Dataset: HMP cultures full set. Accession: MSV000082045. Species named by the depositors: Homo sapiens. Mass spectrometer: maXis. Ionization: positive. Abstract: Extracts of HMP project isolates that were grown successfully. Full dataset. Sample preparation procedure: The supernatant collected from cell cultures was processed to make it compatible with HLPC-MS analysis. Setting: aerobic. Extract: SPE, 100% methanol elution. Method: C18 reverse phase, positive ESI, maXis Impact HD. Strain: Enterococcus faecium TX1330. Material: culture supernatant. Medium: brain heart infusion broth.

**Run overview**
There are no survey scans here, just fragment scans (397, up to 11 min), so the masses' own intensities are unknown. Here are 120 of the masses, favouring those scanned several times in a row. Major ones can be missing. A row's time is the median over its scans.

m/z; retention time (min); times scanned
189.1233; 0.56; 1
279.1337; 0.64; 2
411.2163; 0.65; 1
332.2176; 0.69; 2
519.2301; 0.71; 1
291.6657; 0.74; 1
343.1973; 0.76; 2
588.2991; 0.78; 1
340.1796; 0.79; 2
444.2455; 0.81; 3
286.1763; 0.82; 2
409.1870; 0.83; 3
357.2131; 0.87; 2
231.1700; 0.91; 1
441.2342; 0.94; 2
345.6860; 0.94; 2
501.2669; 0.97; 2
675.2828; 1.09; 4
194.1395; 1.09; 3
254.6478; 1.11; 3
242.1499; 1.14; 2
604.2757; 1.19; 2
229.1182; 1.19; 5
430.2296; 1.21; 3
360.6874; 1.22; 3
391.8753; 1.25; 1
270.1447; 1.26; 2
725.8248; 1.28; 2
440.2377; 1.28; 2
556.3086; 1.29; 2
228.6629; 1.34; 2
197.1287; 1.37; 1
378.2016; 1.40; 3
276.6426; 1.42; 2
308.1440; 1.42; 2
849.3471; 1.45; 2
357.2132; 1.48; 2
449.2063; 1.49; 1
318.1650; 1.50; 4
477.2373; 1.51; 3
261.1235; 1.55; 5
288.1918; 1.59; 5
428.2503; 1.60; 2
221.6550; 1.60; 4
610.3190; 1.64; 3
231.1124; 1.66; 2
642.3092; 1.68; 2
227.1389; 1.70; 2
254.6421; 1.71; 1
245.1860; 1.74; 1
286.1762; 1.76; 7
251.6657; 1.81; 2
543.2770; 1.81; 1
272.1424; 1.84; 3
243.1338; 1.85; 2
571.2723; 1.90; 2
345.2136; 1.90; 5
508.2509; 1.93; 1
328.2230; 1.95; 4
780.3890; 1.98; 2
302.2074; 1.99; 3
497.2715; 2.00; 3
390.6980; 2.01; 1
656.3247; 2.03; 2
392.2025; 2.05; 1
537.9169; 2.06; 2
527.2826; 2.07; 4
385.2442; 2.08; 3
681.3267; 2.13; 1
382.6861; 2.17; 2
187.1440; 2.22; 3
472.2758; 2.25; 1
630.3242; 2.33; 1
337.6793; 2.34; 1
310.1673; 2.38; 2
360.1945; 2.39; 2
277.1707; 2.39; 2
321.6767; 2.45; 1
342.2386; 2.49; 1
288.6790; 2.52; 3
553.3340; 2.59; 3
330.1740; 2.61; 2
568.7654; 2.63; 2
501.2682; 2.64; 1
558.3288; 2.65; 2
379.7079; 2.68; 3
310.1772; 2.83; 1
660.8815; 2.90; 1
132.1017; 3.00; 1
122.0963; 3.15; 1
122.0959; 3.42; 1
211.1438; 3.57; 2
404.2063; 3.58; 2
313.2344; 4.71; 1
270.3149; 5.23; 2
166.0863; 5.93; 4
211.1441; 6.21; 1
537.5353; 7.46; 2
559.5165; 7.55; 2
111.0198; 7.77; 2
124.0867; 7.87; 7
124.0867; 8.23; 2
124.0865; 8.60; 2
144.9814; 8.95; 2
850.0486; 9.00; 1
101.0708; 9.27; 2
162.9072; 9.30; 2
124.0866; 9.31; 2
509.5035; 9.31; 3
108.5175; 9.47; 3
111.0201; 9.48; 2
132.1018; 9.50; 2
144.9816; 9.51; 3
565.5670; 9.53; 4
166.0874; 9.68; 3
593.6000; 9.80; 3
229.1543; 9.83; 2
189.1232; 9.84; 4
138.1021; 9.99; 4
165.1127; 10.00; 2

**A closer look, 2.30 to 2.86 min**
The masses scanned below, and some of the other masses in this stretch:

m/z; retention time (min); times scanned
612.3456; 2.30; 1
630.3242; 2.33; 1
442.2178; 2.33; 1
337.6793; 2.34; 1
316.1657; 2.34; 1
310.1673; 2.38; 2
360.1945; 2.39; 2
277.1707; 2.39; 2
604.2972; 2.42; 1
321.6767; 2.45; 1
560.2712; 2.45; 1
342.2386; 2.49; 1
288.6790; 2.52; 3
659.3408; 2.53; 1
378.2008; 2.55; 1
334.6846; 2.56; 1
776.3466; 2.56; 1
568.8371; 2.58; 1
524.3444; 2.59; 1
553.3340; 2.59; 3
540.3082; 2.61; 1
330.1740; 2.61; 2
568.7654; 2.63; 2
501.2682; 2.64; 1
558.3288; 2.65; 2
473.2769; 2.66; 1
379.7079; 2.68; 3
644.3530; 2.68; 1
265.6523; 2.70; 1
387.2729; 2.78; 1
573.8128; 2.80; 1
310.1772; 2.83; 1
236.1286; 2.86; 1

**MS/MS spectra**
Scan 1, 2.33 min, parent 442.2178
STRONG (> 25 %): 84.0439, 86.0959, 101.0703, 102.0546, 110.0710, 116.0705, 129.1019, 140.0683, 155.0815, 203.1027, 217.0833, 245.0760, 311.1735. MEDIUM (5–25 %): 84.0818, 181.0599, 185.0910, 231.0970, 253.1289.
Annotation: Fragments with one fitting formula: 116.0705 C5H10NO2+, 102.0546 C4H8NO2+, 101.0703 C4H9N2O+, 86.0959 C5H12N+, 84.0439 C4H6NO+. Often a marker: 86.0959 (leucine or isoleucine immonium), 84.0439 (glutamate or glutamine fragment); isomers are possible. Candidate ion formulas, none certain: C20H32N3O8+ 0.14. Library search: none.

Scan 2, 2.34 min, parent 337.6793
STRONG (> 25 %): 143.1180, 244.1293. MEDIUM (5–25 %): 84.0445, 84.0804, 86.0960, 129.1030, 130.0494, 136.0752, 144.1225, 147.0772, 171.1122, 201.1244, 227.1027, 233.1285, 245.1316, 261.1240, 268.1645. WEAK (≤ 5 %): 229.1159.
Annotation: Fragments with one fitting formula: 130.0494 C5H8NO3+, 86.0960 C5H12N+, 84.0804 C5H10N+, 84.0445 C4H6NO+. Formula: undetermined. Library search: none.

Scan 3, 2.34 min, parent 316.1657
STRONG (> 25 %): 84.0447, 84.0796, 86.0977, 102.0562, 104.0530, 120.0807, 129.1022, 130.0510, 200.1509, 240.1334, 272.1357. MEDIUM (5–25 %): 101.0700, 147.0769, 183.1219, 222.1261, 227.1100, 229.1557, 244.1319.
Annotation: Fragments with one fitting formula: 120.0807 C8H10N+, 101.0700 C4H9N2O+, 84.0796 C5H10N+, 84.0447 C4H6NO+. Often a marker: 120.0807 (phenylalanine immonium), 84.0796 (lysine or pipecolate immonium), 84.0447 (glutamate or glutamine fragment); isomers are possible. Formula: undetermined. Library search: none.

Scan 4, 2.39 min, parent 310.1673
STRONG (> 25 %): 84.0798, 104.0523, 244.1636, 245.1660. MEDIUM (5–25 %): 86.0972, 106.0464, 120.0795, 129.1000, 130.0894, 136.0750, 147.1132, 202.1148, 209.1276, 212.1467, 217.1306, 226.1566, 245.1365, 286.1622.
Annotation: Fragments with one fitting formula: 86.0972 C5H12N+, 84.0798 C5H10N+. Often a marker: 84.0798 (lysine or pipecolate immonium); isomers are possible. Formula: undetermined. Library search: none.

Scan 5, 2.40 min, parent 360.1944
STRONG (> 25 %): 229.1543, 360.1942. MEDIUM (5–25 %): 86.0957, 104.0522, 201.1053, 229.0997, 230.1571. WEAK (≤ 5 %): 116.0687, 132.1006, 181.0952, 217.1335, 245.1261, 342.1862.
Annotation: C16H30N3O4S+; most likely C16H29N3O4S as [M+H]+. No structure assigned. (p = 0.94).
Peaks:
- 360.1942 = precursor
- 245.1261 = C14H17N2O2+
- 229.1543 = C11H21N2O3+ (C5H9NOS lost)
- 229.0997 = C10H17N2O2S+ (C6H13NO2 lost)
- 201.1053 = C9H17N2OS+ (C7H13NO3 lost)
- 104.0522 = C4H10NS+
- 86.0957 = C5H12N+
Possible structures for C16H29N3O4S [M+H]+ (probability):
- Met-Pro-Ile, CCC(C)C(NC(=O)C1CCCN1C(=O)C(N)CCSC)C(=O)O 0.26
- Met-Pro-Leu, CSCCC(N)C(=O)N1CCCC1C(=O)NC(CC(C)C)C(=O)O 0.21
- other 0.53

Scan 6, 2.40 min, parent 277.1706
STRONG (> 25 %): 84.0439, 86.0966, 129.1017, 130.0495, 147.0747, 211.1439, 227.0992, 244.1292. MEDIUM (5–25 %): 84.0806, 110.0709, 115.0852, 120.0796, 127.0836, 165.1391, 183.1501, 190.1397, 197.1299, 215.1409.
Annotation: Fragments with one fitting formula: 86.0966 C5H12N+, 84.0806 C5H10N+, 84.0439 C4H6NO+. Often a marker: 86.0966 (leucine or isoleucine immonium), 84.0806 (lysine or pipecolate immonium), 84.0439 (glutamate or glutamine fragment); isomers are possible. Formula: undetermined. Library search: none.

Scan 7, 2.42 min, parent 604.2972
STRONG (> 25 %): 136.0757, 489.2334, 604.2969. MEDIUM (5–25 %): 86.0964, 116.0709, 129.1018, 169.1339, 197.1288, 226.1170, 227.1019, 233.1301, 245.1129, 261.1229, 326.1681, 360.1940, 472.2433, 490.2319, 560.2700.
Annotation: Tentatively beta-casochemotide-1, CC(C)C(NC(=O)C1CCCN1C(=O)C(N)Cc1ccc(O)cc1)C(=O)NC(CCC(=O)O)C(=O)N1CCCC1C(=O)O or a related isomer (C29H41N5O9, [M+H]+). (p = 0.68). Likely class: Polypeptides.
Peaks:
- 604.2969 = precursor
- 560.2700 = C27H38N5O8+ (C2H4O lost)
- 489.2334 = C24H33N4O7+ (C5H9NO2 lost)
- 472.2433 = C25H34N3O6+ (C4H8N2O3 lost)
- 261.1229 = C14H17N2O3+
- 245.1129 = C10H17N2O5+
- 233.1301 = C18H17+
- 227.1019 = C10H15N2O4+
- 226.1170 = C10H16N3O3+
- 197.1288 = C10H17N2O2+
- 169.1339 = C9H17N2O+
- 136.0757 = C8H10NO+
- 116.0709 = C5H10NO2+
- 86.0964 = C5H12N+

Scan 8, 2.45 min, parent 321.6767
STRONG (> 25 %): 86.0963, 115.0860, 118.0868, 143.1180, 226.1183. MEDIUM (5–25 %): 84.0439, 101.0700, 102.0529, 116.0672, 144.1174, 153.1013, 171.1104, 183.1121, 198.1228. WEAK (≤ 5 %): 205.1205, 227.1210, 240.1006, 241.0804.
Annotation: Fragments with one fitting formula: 118.0868 C5H12NO2+, 115.0860 C5H11N2O+, 101.0700 C4H9N2O+, 86.0963 C5H12N+, 84.0439 C4H6NO+. Often a marker: 86.0963 (leucine or isoleucine immonium), 84.0439 (glutamate or glutamine fragment); isomers are possible. Formula: undetermined. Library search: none.

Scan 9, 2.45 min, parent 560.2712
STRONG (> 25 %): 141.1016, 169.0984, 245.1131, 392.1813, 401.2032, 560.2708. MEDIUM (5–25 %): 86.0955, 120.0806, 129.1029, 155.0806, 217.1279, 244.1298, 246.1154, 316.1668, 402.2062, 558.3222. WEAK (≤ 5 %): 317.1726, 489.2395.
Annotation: Best ion formula, uncertain: C27H38N5O8+. (p = 0.51).
Peaks:
- 560.2708 = precursor
- 392.1813 = C19H26N3O6+ (C8H12N2O2 lost)
- 245.1131 = C10H17N2O5+
- 217.1279 = C8H17N4O3+
- 155.0806 = C7H11N2O2+
- 141.1016 = C7H13N2O+
- 120.0806 = C8H10N+
- 86.0955 = C5H12N+

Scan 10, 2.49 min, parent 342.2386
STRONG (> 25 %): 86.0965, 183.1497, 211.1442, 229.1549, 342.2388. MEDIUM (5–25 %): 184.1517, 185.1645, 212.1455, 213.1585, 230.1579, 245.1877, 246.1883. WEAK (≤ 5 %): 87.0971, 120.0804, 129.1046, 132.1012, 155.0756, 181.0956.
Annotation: Tentatively diprotin A, CCC(C)C(N)C(=O)N1CCCC1C(=O)NC(C(=O)O)C(C)CC or a related isomer (C17H31N3O4, [M+H]+). (p = 0.60).
Peaks:
- 342.2388 = precursor
- 245.1877 = C15H23N3+•
- 229.1549 = C11H21N2O3+ (C6H11NO lost)
- 213.1585 = C11H21N2O2+ (C6H11NO2 lost)
- 211.1442 = C11H19N2O2+ (C6H13NO2 lost)
- 185.1645 = C10H21N2O+ (C7H11NO3 lost)
- 183.1497 = C10H19N2O+ (C7H13NO3 lost)
- 86.0965 = C5H12N+
Possible structures for C17H31N3O4 [M+H]+ (probability):
- diprotin A, CCC(C)C(N)C(=O)N1CCCC1C(=O)NC(C(=O)O)C(C)CC 0.15
- other 0.85

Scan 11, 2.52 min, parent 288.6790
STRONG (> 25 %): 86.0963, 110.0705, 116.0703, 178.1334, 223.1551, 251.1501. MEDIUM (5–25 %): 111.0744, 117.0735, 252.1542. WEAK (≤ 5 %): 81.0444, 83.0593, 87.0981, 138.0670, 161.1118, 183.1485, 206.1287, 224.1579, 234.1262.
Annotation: Fragments with one fitting formula: 86.0963 C5H12N+. Often a marker: 86.0963 (leucine or isoleucine immonium); isomers are possible. Formula: undetermined. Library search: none.

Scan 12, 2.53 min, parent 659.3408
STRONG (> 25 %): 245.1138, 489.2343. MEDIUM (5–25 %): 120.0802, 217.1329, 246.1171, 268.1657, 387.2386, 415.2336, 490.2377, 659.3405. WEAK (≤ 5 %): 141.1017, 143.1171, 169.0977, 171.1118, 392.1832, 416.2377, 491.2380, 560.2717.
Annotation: Likely CC(NC(=O)C(N)C(C)C)C(=O)N1CCCC1C(=O)NC(Cc1ccccc1)C(=O)N1CCCC1C(=O)NC(CCC(=O)O)C(=O)O or a close isomer (C32H46N6O9, [M+H]+). (p = 0.79).
Peaks:
- 659.3405 = precursor
- 560.2717 = C27H38N5O8+ (C5H9NO lost)
- 268.1657 = C13H22N3O3+
- 217.1329 = C13H17N2O+
- 171.1118 = C8H15N2O2+
- 169.0977 = C8H13N2O2+
- 120.0802 = C8H10N+

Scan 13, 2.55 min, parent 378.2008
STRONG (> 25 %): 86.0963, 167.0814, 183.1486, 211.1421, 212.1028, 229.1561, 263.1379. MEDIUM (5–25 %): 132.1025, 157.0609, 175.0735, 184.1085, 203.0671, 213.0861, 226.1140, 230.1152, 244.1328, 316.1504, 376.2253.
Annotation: Fragments with one fitting formula: 132.1025 C6H14NO2+, 86.0963 C5H12N+. Often a marker: 86.0963 (leucine or isoleucine immonium); isomers are possible. Formula: undetermined. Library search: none.

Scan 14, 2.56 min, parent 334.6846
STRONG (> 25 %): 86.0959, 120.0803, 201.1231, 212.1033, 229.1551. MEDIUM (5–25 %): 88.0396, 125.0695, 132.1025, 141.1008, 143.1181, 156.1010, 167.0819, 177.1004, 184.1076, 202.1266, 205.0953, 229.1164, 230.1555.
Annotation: Fragments with one fitting formula: 132.1025 C6H14NO2+, 120.0803 C8H10N+, 88.0396 C3H6NO2+, 86.0959 C5H12N+. Often a marker: 120.0803 (phenylalanine immonium), 86.0959 (leucine or isoleucine immonium); isomers are possible. Formula: undetermined. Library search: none.

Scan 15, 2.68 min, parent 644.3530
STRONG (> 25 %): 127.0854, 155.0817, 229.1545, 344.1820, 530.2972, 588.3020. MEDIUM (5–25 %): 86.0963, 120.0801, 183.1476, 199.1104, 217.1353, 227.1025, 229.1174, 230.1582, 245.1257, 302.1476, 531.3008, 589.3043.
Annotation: Fragments with one fitting formula: 120.0801 C8H10N+, 86.0963 C5H12N+. Often a marker: 120.0801 (phenylalanine immonium); isomers are possible. Formula: undetermined. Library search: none.

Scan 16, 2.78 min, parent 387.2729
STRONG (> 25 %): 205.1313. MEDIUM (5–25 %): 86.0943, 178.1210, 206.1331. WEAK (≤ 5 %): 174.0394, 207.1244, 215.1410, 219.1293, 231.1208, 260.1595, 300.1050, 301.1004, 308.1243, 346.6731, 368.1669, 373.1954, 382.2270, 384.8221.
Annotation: The ion is C20H36N4NaO2+. A better scan would help confirm this. (p = 0.96).
Peaks:
- 205.1313 = C10H18N2NaO+ (C10H18N2O lost)

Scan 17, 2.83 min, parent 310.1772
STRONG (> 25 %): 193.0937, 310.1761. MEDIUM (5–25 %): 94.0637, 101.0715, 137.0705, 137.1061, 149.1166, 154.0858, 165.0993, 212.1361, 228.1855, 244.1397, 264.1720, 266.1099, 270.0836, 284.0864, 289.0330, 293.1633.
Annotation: Best ion formula, uncertain: C15H24N3O4+. The call may need more than this one scan.

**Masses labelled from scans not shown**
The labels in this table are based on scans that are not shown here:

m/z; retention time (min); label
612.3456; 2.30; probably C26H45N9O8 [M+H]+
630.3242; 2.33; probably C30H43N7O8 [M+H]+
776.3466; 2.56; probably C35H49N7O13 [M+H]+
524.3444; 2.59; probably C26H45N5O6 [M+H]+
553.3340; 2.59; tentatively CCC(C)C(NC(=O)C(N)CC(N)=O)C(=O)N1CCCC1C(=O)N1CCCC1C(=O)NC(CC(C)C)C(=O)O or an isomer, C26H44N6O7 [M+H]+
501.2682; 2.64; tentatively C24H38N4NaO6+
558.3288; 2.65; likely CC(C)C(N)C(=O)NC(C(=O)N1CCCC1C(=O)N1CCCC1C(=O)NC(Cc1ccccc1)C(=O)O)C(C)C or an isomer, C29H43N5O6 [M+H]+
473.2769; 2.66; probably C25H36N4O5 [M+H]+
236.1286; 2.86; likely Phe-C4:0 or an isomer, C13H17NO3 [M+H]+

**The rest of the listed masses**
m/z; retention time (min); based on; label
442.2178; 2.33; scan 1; unlabelled
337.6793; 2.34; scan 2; unlabelled
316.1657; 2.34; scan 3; unlabelled
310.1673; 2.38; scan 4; unlabelled
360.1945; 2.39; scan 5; probably C16H29N3O4S [M+H]+
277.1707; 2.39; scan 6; unlabelled
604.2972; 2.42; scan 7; tentatively beta-casochemotide-1 or an isomer, C29H41N5O9 [M+H]+
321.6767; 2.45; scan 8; unlabelled
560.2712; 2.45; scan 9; tentatively C27H38N5O8+
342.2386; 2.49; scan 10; tentatively diprotin A or an isomer, C17H31N3O4 [M+H]+
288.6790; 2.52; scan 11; unlabelled
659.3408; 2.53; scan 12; likely CC(NC(=O)C(N)C(C)C)C(=O)N1CCCC1C(=O)NC(Cc1ccccc1)C(=O)N1CCCC1C(=O)NC(CCC(=O)O)C(=O)O or an isomer, C32H46N6O9 [M+H]+
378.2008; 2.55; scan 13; unlabelled
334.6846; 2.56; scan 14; unlabelled
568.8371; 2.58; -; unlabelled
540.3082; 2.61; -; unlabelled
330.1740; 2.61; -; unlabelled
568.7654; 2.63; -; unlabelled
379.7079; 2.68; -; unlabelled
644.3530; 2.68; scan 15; unlabelled
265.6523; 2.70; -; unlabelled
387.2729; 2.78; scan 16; probably C20H36N4NaO2+
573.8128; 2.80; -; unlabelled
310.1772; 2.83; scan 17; tentatively C15H24N3O4+